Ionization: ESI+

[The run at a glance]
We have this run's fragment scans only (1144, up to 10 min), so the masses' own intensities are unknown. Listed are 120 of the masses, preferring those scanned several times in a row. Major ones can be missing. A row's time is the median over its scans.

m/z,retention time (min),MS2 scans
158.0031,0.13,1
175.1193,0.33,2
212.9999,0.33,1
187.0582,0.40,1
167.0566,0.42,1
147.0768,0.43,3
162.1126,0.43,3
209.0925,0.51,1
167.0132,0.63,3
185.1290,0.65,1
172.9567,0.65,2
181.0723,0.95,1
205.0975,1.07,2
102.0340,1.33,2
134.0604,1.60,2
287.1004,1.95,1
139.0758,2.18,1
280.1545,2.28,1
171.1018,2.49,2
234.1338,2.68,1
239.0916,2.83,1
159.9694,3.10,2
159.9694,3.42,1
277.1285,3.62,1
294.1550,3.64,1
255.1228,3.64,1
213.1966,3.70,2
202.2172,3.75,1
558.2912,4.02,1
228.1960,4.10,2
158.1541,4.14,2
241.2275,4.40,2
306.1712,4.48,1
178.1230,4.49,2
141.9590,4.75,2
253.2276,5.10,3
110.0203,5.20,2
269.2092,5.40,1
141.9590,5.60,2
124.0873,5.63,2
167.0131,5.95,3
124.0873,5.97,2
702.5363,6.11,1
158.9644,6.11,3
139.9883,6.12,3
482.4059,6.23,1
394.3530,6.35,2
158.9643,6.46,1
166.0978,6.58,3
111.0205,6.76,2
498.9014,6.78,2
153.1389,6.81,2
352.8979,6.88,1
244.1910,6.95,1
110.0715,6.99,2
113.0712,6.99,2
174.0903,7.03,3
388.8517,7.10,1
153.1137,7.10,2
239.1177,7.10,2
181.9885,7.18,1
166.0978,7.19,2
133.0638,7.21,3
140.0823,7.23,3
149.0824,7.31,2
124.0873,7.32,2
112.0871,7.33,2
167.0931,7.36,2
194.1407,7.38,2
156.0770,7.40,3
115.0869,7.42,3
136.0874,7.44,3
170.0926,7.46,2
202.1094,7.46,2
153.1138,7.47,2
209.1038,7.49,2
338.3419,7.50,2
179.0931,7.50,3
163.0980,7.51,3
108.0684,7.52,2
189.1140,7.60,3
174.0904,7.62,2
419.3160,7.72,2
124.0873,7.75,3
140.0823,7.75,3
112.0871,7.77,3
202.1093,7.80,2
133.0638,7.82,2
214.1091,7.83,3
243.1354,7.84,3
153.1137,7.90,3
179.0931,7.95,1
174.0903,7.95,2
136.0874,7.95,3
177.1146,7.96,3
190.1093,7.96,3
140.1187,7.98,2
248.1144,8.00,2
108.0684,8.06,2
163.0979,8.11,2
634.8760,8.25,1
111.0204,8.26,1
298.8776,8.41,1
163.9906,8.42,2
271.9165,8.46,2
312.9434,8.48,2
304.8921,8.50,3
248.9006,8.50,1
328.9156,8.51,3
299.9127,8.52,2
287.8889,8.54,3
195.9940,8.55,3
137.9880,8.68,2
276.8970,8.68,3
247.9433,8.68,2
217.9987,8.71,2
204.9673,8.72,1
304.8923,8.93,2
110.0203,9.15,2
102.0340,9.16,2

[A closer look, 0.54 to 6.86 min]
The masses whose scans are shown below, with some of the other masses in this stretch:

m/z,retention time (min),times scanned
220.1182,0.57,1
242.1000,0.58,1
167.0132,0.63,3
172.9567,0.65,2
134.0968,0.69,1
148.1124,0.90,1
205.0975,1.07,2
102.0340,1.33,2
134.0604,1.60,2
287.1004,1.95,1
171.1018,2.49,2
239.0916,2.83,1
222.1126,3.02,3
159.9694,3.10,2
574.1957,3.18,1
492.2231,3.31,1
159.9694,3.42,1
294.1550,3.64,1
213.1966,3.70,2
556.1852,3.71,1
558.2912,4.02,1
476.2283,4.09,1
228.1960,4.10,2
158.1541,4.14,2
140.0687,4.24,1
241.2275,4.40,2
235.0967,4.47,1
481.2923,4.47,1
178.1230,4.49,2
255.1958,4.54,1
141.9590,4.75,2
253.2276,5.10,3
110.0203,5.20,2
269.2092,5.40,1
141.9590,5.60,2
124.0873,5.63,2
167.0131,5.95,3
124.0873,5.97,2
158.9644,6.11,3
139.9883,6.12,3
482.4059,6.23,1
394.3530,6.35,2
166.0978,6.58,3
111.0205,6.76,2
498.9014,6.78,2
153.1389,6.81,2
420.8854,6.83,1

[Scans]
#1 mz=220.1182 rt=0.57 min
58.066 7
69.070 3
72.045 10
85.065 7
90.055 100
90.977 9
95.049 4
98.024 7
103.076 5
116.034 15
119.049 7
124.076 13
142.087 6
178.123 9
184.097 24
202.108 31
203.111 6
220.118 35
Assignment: [M+H]+, C9H17NO5, CC(C)(CO)C(O)C(=O)NCCC(=O)O, pantothenic acid [level 2] No standard was run, so an isomer is possible.
Peak assignments: 220.118 C9H18NO5+ (precursor); 202.108 C9H16NO4+; 184.097 C9H14NO3+; 142.087 C7H12NO2+; 124.076 C7H10NO+; 116.034 C4H6NO3+ from *C(=O)NCCC(=O)O; 103.076 C5H11O2+ from *C(O)C(C)(C)CO; 98.024 C4H4NO2+; 95.049 C6H7O+; 90.055 C3H8NO2+; 85.065 C5H9O+; 72.045 C3H6NO+; 69.070 C5H9+

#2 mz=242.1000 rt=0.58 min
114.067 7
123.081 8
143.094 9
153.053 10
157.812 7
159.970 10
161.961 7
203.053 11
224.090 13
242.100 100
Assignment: Elutes with scan 1, and together they fit one molecule, C9H17NO5, as [M+H]+ there and [M+Na]+ here. Tentatively pantothenic acid, CC(C)(CO)C(O)C(=O)NCCC(=O)O (C9H17NO5, [M+Na]+).

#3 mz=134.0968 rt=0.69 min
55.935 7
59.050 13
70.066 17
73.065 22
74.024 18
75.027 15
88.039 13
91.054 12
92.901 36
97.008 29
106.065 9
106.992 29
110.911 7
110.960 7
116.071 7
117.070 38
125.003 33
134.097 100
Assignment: Best ion formula, uncertain: C9H12N+. Much of the strong signal is not assigned to this ion.

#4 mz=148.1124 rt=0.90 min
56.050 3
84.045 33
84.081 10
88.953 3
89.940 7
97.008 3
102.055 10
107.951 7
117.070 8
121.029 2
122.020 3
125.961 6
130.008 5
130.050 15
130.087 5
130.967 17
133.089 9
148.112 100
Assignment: Best ion formula, uncertain: C10H14N+. This ion alone may not settle the call.

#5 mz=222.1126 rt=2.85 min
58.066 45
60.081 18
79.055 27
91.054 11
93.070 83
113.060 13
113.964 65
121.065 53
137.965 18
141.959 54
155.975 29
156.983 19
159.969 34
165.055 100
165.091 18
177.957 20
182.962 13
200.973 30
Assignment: Likely formula C12H15NO3 ([M+H]+, ion C12H16NO3+). (p = 0.76).
Peak assignments: 165.091 C10H13O2+; 165.055 C9H9O3+; 121.065 C8H9O+; 113.060 C6H9O2+; 93.070 C7H9+; 91.054 C7H7+; 79.055 C6H7+; 60.081 C3H10N+; 58.066 C3H8N+

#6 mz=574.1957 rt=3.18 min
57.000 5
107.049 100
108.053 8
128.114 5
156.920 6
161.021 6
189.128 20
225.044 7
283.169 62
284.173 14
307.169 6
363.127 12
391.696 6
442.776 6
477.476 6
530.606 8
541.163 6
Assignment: By mass alone: 107.049 C7H7O+. Formula candidates: C32H29N3NaO6+ 0.16.

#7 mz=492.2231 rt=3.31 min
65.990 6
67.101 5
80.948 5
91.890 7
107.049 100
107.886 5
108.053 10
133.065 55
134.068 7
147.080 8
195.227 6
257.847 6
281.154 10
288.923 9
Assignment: Likely formula C25H30O9 ([M+NH4]+, ion C25H34NO9+). (p = 0.74).
Peak assignments: 281.154 C19H21O2+; 147.080 C10H11O+; 133.065 C9H9O+; 107.049 C7H7O+

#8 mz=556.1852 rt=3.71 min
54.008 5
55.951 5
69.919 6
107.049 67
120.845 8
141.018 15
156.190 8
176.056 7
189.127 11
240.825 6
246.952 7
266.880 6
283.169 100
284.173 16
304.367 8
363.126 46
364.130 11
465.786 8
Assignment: By mass alone: 141.018 C6H5O4+, 107.049 C7H7O+. Formula candidates: C28H31ClN3O7+ 0.08.

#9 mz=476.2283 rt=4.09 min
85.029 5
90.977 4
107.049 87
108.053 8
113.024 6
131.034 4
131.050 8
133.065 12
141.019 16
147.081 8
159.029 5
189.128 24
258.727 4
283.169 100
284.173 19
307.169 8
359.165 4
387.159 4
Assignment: Likely formula C25H30O8 ([M+NH4]+, ion C25H34NO8+). (p = 0.97).
Peak assignments: 359.165 C24H23O3+; 307.169 C21H23O2+; 283.169 C19H23O2+; 189.128 C13H17O+; 159.029 C6H7O5+; 147.081 C10H11O+; 141.019 C6H5O4+; 133.065 C9H9O+; 131.050 C9H7O+; 131.034 C5H7O4+; 113.024 C5H5O3+; 107.049 C7H7O+; 85.029 C4H5O2+

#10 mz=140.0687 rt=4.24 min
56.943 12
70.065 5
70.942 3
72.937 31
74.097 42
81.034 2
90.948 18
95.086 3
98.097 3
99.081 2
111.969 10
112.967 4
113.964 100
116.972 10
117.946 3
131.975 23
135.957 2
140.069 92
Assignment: By mass alone: 70.065 C4H8N+.

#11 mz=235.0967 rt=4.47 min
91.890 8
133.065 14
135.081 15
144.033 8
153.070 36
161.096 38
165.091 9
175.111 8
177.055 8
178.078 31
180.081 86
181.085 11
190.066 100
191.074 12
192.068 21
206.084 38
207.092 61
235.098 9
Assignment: Mass differences fit C2H2O3 to 161.096. By mass alone: 161.096 C11H13O+, 135.081 C9H11O+.

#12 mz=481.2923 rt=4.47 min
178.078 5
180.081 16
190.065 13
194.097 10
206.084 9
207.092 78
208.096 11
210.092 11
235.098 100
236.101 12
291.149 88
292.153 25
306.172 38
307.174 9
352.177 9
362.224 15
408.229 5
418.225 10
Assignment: Likely formula C26H33N5O3 ([M+NH4]+, ion C26H37N6O3+). (p = 0.92).
Peak assignments: 418.225 C24H28N5O2+; 408.229 C24H30N3O3+; 362.224 C23H28N3O+; 352.177 C19H22N5O2+; 306.172 C18H20N5+; 291.149 C19H19N2O+; 235.098 C14H11N4+; 210.092 C14H12NO+; 207.092 C14H11N2+; 194.097 C14H12N+; 190.065 C14H8N+; 180.081 C13H10N+
Chance of each structure for C26H33N5O3 [M+NH4]+: CCCCC(=O)N(Cc1ccc(-c2ccccc2-c2nn[nH]n2)cc1)C(C(=O)OCC)C(C)C, p=48%; CCCCC(=O)N(Cc1ccc(-c2ccccc2-c2nn[nH]n2)cc1)C(CCC)C(=O)OCC, p=3%; none of these, p=49%

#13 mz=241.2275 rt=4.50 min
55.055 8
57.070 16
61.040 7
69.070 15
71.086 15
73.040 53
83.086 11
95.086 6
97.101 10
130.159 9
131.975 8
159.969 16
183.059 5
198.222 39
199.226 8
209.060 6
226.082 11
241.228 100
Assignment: Likely formula C14H28N2O ([M+H]+, ion C14H29N2O+). (p = 0.87).
Peak assignments: 241.228 C14H29N2O+ (precursor); 198.222 C13H28N+; 130.159 C8H20N+; 97.101 C7H13+; 95.086 C7H11+; 83.086 C6H11+; 73.040 C2H5N2O+; 71.086 C5H11+; 69.070 C5H9+; 57.070 C4H9+; 55.055 C4H7+
Chance of each structure for C14H28N2O [M+H]+: 5,5-dipentyl-1,3-diazinan-2-one, CCCCCC1(CCCCC)CNC(=O)NC1, p=8%; 4-undecylimidazolidin-2-one, CCCCCCCCCCCC1CNC(=O)N1, p=8%; none of these, p=84%

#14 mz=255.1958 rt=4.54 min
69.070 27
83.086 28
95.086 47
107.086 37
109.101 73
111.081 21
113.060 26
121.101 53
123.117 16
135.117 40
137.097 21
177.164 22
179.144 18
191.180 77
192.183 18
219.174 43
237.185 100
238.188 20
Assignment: Ion formula C15H27O3+; adduct and structure open. (p = 1.00).
Peak assignments: 237.185 C15H25O2+; 219.174 C15H23O+; 191.180 C14H23+; 179.144 C12H19O+; 177.164 C13H21+; 137.097 C9H13O+; 135.117 C10H15+; 123.117 C9H15+; 121.101 C9H13+; 113.060 C6H9O2+; 111.081 C7H11O+; 109.101 C8H13+; 107.086 C8H11+; 95.086 C7H11+; 83.086 C6H11+; 69.070 C5H9+

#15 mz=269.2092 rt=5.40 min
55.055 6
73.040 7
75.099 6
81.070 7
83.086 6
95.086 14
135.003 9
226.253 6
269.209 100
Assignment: Likely formula C14H30O3 ([M+Na]+, ion C14H30NaO3+). This ion alone may not settle the call. (p = 0.92).
Peak assignments: 269.209 C14H30NaO3+ (precursor); 95.086 C7H11+; 83.086 C6H11+; 81.070 C6H9+; 55.055 C4H7+

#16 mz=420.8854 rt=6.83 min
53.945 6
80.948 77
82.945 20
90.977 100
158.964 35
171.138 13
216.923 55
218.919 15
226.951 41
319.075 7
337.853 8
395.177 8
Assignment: Likely inorganic or metal-containing ion. (p = 0.80)

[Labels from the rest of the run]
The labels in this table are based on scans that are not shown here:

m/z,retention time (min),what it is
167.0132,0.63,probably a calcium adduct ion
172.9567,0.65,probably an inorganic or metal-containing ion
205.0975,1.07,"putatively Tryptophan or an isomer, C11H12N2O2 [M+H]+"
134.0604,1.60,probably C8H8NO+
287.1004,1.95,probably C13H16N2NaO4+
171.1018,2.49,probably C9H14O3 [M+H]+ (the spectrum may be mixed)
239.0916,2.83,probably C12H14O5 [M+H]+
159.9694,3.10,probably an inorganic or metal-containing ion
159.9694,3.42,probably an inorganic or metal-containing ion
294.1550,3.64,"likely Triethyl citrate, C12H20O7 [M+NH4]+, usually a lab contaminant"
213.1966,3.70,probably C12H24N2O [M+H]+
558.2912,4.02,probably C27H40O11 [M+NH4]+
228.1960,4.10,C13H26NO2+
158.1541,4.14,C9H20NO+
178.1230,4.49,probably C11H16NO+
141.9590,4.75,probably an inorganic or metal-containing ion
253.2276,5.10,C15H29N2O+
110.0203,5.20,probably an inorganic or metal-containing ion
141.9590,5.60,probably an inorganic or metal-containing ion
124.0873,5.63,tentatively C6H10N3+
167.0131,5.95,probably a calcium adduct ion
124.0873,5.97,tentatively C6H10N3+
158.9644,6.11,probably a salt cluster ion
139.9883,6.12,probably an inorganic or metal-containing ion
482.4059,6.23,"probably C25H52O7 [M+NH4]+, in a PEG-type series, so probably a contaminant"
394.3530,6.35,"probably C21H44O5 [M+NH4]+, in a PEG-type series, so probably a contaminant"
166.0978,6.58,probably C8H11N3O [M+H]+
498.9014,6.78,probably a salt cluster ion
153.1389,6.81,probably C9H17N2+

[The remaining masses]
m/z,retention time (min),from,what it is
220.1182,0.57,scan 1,"putatively pantothenic acid, C9H17NO5 [M+H]+"
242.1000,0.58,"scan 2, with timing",probably [M+Na]+ of the molecule that gives 220.1182 (putatively pantothenic acid)
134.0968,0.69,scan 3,tentatively C9H12N+ (the spectrum may be mixed)
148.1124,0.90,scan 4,tentatively C10H14N+
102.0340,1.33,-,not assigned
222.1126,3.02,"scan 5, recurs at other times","probably C12H15NO3 [M+H]+ (perhaps background, or a peak's tail)"
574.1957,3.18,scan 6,not assigned
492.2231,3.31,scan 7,probably C25H30O9 [M+NH4]+
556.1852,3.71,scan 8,not assigned
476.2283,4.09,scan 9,probably C25H30O8 [M+NH4]+
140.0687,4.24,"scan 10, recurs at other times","not assigned (perhaps background, or a peak's tail)"
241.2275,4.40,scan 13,probably C14H28N2O [M+H]+
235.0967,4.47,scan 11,not assigned
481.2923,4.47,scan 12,probably C26H33N5O3 [M+NH4]+
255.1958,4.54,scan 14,C15H27O3+
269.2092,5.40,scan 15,probably C14H30O3 [M+Na]+
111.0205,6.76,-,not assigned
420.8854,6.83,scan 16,probably an inorganic or metal-containing ion

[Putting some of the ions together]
- At 0.57 min, 2 masses probably come from one molecule, putatively pantothenic acid (C9H17NO5): 220.1182 [M+H]+ and 242.1000 [M+Na]+.